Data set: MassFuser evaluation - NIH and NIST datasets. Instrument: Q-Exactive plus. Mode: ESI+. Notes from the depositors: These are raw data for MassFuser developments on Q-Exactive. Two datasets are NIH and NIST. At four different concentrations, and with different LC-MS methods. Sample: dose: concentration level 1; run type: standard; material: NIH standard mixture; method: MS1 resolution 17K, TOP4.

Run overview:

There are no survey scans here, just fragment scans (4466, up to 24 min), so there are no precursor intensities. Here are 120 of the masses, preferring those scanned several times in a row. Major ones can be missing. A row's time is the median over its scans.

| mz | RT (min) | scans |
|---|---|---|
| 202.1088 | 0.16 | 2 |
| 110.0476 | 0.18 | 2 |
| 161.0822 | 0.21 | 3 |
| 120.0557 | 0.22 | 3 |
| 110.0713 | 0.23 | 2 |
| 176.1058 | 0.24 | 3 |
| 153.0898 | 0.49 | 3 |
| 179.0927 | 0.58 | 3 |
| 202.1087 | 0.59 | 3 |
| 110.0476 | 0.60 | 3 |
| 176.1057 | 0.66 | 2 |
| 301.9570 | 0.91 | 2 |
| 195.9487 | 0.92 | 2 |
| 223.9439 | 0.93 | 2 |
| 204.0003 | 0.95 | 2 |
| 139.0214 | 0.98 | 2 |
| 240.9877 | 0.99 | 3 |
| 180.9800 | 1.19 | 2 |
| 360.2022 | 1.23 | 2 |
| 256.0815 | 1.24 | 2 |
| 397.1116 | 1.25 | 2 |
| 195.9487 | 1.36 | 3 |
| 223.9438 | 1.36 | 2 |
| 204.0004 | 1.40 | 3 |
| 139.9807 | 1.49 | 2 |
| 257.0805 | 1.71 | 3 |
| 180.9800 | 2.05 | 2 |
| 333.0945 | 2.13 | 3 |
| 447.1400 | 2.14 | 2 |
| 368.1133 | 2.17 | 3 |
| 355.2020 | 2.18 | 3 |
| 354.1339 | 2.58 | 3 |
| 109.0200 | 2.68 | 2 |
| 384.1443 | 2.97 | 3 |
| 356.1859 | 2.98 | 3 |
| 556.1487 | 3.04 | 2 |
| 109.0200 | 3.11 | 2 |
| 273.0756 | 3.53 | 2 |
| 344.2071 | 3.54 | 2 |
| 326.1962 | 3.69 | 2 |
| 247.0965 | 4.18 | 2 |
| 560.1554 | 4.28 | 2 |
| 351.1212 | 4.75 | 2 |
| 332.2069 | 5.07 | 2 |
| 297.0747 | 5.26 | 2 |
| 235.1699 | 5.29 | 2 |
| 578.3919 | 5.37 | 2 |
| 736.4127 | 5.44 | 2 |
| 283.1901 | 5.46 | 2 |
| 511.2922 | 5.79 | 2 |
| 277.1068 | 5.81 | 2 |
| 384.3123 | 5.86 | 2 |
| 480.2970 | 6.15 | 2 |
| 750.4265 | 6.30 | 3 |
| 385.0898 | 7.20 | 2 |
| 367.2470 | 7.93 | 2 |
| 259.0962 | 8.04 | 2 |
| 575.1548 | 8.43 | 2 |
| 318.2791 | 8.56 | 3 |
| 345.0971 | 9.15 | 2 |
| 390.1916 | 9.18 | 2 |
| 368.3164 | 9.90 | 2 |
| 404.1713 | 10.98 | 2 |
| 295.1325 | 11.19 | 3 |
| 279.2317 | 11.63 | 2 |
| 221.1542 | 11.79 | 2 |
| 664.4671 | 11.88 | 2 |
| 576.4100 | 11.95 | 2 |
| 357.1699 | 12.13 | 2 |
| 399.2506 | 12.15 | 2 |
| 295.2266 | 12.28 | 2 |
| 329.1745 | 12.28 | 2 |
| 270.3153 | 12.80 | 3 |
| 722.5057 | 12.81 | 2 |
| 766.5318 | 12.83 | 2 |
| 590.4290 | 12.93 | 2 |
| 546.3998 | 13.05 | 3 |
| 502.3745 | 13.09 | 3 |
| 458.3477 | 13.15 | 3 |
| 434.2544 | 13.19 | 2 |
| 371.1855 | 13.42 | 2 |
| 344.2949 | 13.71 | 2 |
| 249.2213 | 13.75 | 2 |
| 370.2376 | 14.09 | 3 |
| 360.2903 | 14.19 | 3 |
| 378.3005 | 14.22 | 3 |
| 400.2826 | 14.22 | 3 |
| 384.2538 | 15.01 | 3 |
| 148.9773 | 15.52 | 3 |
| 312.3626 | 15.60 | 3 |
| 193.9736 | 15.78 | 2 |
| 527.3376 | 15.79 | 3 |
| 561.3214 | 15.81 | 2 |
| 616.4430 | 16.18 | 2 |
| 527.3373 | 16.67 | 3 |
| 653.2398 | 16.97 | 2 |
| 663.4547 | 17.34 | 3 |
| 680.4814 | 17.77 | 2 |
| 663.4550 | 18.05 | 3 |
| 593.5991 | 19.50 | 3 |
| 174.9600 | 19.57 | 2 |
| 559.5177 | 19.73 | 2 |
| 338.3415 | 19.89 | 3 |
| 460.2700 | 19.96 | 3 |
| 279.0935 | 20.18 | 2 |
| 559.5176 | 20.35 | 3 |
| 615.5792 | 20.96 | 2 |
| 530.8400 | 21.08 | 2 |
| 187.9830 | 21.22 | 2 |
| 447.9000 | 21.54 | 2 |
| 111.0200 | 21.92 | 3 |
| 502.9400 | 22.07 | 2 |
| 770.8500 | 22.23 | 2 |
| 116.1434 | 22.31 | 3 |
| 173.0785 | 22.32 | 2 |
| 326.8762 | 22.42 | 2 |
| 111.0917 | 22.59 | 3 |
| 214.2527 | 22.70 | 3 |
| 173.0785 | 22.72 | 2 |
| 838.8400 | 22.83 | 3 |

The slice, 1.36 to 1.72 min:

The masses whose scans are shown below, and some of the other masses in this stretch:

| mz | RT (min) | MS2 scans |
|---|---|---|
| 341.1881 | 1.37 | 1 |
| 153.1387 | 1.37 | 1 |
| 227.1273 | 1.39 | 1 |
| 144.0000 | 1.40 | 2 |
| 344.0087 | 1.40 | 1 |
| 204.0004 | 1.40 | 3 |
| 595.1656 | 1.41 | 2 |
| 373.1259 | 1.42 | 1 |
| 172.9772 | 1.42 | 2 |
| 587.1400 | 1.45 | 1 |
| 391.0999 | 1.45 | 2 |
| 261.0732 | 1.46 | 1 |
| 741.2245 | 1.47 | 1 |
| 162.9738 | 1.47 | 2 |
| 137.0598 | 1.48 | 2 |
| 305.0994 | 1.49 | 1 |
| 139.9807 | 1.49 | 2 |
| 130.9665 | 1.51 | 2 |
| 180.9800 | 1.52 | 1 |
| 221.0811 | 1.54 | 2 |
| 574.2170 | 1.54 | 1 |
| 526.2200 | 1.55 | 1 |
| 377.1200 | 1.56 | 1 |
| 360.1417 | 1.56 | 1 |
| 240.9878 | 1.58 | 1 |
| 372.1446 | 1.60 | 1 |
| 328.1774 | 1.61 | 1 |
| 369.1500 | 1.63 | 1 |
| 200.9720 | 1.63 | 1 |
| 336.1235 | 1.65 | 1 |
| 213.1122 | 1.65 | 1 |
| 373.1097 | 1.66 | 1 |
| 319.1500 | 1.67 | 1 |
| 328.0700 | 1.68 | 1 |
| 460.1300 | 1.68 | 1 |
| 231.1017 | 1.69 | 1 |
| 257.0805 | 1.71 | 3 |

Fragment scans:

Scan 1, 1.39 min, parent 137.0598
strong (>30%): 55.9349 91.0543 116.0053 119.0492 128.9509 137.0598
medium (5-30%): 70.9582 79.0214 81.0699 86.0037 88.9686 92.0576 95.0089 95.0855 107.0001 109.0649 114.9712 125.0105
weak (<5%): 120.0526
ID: Best ion formula, uncertain: C8H9O2+. May be an in-source fragment.

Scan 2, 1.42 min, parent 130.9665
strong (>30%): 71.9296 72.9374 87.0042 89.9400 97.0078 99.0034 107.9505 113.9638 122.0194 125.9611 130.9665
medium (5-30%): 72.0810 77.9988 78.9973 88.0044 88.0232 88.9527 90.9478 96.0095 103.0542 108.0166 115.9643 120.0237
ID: Probably not a sample metabolite as such: iron adduct ion, FeC2H5NO2+.

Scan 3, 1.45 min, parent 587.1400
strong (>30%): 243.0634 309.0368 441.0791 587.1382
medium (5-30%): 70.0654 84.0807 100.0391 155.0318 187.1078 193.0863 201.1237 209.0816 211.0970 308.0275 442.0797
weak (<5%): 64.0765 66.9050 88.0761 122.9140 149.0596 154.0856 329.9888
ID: Low-mass fragments fit 100.0391 C4H6NO2+, 84.0807 C5H10N+, 70.0654 C4H8N+. Often a marker: 84.0807 (lysine or pipecolate immonium); isomers are possible.

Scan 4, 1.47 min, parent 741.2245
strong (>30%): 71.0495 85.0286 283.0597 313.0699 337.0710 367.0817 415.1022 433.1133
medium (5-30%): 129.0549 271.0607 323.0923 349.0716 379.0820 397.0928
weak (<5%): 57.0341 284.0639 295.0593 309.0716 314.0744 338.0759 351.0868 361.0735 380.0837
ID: [M+H]+ of C33H40O19; a weak lead is 7-O-[alpha-rhamnosyl-(1->2)-glucosyl]isovitexin, CC1OC(OC2C(Oc3cc4oc(-c5ccc(O)cc5)cc(=O)c4c(O)c3C3OC(CO)C(O)C(O)C3O)OC(CO)C(O)C2O)C(O)C(O)C1O or something close to it. Likely class: Flavonoids.
Fragment ions: m/z 71.0495 C4H7O+; m/z 85.0286 C4H5O2+; m/z 129.0549 C6H9O3+; m/z 271.0607 C15H11O5+; m/z 283.0597 C16H11O5+; m/z 295.0593 C17H11O5+; m/z 313.0699 C17H13O6+; m/z 323.0923 C19H15O5+; m/z 337.0710 C19H13O6+; m/z 349.0716 C20H13O6+; m/z 351.0868 C20H15O6+; m/z 367.0817 C20H15O7+; m/z 379.0820 C21H15O7+; m/z 397.0928 C21H17O8+; m/z 415.1022 C21H19O9+; m/z 433.1133 C21H21O10+
Ranked candidates for C33H40O19 [M+H]+: 7-O-[alpha-rhamnosyl-(1->2)-glucosyl]isovitexin, CC1OC(OC2C(Oc3cc4oc(-c5ccc(O)cc5)cc(=O)c4c(O)c3C3OC(CO)C(O)C(O)C3O)OC(CO)C(O)C2O)C(O)C(O)C1O, p=0.21; CC1OC(OCC2OC(Oc3cc4oc(-c5ccc(O)cc5)cc(=O)c4c(O)c3C3OC(CO)C(O)C(O)C3O)C(O)C(O)C2O)C(O)C(O)C1O, p=0.04; something else, p=0.75

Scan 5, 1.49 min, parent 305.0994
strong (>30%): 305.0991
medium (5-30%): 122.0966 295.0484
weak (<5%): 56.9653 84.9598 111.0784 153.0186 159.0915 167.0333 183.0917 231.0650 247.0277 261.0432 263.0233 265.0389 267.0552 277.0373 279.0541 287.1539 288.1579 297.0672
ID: Low-mass fragments fit 159.0915 C10H11N2+, 122.0966 C8H12N+.

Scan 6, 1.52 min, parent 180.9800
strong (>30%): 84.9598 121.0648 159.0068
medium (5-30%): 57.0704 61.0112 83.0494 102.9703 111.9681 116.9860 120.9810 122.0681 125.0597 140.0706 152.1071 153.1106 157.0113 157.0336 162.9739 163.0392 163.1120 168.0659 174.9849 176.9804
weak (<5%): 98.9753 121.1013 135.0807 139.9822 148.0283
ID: No annotation.

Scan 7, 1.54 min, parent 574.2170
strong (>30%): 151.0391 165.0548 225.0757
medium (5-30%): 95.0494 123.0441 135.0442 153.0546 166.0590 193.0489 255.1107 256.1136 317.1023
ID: The ion is C25H36NO14+.
Fragment ions: m/z 95.0494 C6H7O+; m/z 123.0441 C7H7O2+; m/z 135.0442 C8H7O2+; m/z 151.0391 C8H7O3+; m/z 153.0546 C8H9O3+; m/z 165.0548 C9H9O3+; m/z 193.0489 C10H9O4+; m/z 225.0757 C11H13O5+; m/z 255.1107 C12H17NO5+•; m/z 317.1023 C17H17O6+

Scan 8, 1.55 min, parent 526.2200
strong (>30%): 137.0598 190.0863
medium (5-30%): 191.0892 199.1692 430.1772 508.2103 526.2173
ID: Ranked ion formulas (unconfirmed): C27H32N3O8+ 0.08.

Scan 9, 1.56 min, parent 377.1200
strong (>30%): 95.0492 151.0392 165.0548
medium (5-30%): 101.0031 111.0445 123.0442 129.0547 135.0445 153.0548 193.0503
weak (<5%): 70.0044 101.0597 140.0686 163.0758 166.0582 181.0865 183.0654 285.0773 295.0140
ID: Low-mass fragments fit 153.0548 C8H9O3+, 129.0547 C6H9O3+, 123.0442 C7H7O2+, 111.0445 C6H7O2+, 95.0492 C6H7O+. Ranked ion formulas (unconfirmed): C14H21N2O10+ 0.41.

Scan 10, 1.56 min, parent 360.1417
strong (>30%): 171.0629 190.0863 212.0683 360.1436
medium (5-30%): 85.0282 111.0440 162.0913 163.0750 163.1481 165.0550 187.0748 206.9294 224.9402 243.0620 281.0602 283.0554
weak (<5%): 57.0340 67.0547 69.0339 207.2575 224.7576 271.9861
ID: Best ion formula, uncertain: C17H23NNaO6+. Another ion of the same compound would help confirm this.
Fragment ions: m/z 57.0340 C3H5O+; m/z 67.0547 C5H7+; m/z 69.0339 C4H5O+; m/z 85.0282 C4H5O2+; m/z 111.0440 C6H7O2+; m/z 162.0913 C10H12NO+; m/z 163.0750 C10H11O2+; m/z 163.1481 C12H19+; m/z 165.0550 C9H9O3+; m/z 171.0629 C6H12NaO4+; m/z 187.0748 C12H11O2+; m/z 190.0863 C11H12NO2+; m/z 212.0683 C11H11NNaO2+; m/z 243.0620 C12H12NaO4+; m/z 360.1436 precursor

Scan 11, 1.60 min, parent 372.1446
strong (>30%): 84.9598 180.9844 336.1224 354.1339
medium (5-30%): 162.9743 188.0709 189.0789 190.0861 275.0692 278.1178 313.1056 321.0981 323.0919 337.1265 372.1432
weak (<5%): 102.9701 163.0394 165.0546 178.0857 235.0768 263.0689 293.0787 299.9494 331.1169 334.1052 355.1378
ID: C20H22NO6+; most likely C20H21NO6 as [M+H]+. No structure assigned.
Fragment ions: m/z 163.0394 C9H7O3+; m/z 165.0546 C9H9O3+; m/z 188.0709 C11H10NO2+; m/z 189.0789 C11H11NO2+•; m/z 190.0861 C11H12NO2+; m/z 275.0692 C18H11O3+; m/z 278.1178 C18H16NO2+ (loss of C2H6O4); m/z 323.0919 C19H15O5+; m/z 336.1224 C20H18NO4+ (loss of 2 H2O); m/z 354.1339 C20H20NO5+ (loss of H2O); m/z 372.1432 precursor
Ranked candidates for C20H21NO6 [M+H]+: CN1CCc2cc3c(cc2C1C(O)c1ccc2c(c1CO)OCO2)OCO3 (in silico), p=0.13; CN1CC(O)c2cc3c(cc2C1Cc1ccc2c(c1CO)OCO2)OCO3 (in silico), p=0.03; something else, p=0.84

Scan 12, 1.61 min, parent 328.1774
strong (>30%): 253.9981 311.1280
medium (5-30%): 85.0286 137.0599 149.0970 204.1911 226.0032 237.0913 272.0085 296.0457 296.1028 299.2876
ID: Low-mass fragments fit 149.0970 C10H13O+, 85.0286 C4H5O2+.

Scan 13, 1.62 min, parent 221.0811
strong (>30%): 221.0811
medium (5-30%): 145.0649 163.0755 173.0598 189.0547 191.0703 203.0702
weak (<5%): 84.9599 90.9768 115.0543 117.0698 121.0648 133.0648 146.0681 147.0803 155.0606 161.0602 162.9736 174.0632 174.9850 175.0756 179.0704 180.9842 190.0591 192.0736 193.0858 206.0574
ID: The ion is C12H13O4+. Likely class: Tetralins.
Fragment ions: m/z 117.0698 C9H9+; m/z 121.0648 C8H9O+; m/z 145.0649 C10H9O+ (loss of C2H4O3); m/z 147.0803 C10H11O+ (loss of C2H2O3); m/z 161.0602 C10H9O2+ (loss of C2H4O2); m/z 163.0755 C10H11O2+ (loss of C2H2O2); m/z 173.0598 C11H9O2+ (loss of CH4O2); m/z 175.0756 C11H11O2+ (loss of CH2O2); m/z 189.0547 C11H9O3+ (loss of CH4O); m/z 191.0703 C11H11O3+ (loss of CH2O); m/z 203.0702 C12H11O3+ (loss of H2O); m/z 221.0811 precursor

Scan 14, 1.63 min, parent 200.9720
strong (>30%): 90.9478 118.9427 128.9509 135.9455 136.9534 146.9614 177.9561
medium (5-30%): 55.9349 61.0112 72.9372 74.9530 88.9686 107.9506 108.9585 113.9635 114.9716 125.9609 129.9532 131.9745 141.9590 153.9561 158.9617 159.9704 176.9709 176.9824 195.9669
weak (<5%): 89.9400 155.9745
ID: Reads as inorganic or metal-containing ion.

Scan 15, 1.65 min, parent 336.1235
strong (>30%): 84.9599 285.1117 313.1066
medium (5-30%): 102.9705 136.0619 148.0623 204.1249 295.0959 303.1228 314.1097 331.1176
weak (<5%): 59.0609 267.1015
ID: Elutes with scan 11, and the two masses fit one molecule, C20H21NO6, as [M+H]+ there and [M+H-2H2O]+ here. Without that clue: Probably not a sample metabolite as such: calcium adduct ion, CaC14H22N3O4+.

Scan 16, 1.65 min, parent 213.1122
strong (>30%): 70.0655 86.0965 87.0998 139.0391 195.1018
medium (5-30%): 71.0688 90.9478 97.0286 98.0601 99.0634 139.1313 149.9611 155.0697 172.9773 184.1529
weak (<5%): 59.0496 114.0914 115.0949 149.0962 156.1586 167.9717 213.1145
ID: Precursor loses H2O to 195.1018. Low-mass fragments fit 139.0391 C7H7O3+, 97.0286 C5H5O2+, 70.0655 C4H8N+. Often a marker: 70.0655 (proline immonium); isomers are possible.

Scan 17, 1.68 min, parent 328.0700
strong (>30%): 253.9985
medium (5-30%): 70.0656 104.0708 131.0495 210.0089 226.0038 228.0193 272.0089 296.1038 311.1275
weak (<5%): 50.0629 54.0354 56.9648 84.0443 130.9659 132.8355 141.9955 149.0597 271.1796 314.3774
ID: Low-mass fragments fit 104.0708 C4H10NO2+, 70.0656 C4H8N+.

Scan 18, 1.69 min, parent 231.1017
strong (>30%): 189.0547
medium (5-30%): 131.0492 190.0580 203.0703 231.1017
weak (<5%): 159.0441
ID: The ion is C14H15O3+.
Fragment ions: m/z 131.0492 C9H7O+; m/z 189.0547 C11H9O3+ (loss of C3H6); m/z 203.0703 C12H11O3+ (loss of C2H4); m/z 231.1017 precursor

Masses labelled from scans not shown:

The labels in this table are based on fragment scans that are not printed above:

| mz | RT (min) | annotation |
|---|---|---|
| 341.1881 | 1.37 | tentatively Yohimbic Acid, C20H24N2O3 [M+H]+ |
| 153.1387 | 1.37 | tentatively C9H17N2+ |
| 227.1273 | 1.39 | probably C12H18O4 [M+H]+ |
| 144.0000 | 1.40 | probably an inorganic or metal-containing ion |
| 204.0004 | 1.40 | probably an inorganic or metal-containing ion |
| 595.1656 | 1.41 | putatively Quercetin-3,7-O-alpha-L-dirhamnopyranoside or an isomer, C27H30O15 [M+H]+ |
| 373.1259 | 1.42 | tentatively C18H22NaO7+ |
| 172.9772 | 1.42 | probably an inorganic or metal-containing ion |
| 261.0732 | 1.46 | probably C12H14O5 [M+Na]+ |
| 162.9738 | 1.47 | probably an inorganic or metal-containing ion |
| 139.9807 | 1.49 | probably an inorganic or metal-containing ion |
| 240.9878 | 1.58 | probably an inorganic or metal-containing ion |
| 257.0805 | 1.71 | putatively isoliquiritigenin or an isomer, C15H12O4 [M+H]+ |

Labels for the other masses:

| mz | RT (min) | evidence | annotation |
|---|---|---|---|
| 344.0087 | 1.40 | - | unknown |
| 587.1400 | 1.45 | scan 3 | unknown |
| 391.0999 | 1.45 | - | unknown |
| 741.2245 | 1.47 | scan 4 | tentatively 7-O-[alpha-rhamnosyl-(1->2)-glucosyl]isovitexin or an isomer, C33H40O19 [M+H]+ |
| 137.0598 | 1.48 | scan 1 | tentatively C8H9O2+ |
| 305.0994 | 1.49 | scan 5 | unknown |
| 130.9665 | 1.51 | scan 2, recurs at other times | probably an iron adduct ion (perhaps background, or a peak's tail) |
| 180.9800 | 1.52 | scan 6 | unknown |
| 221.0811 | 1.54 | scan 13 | C12H13O4+ |
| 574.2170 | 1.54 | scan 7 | C25H36NO14+ |
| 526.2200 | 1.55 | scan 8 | unknown |
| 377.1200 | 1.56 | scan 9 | unknown |
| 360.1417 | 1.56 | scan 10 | tentatively C17H23NNaO6+ |
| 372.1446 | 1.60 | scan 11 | probably C20H21NO6 [M+H]+ |
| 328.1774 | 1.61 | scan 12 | unknown |
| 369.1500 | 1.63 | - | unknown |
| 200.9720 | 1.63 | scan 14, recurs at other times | probably an inorganic or metal-containing ion (perhaps background, or a peak's tail) |
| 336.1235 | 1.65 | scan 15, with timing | probably [M+H-2H2O]+ of the molecule that gives 372.1446 (C20H21NO6) |
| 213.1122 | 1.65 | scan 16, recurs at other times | unknown (perhaps background, or a peak's tail) |
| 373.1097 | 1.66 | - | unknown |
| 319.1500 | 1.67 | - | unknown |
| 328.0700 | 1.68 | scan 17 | unknown |
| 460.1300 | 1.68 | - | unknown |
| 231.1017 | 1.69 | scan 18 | C14H15O3+ |

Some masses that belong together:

- At 1.60 min, 2 masses probably come from one molecule, C20H21NO6: 372.1446 [M+H]+ and 336.1235 [M+H-2H2O]+.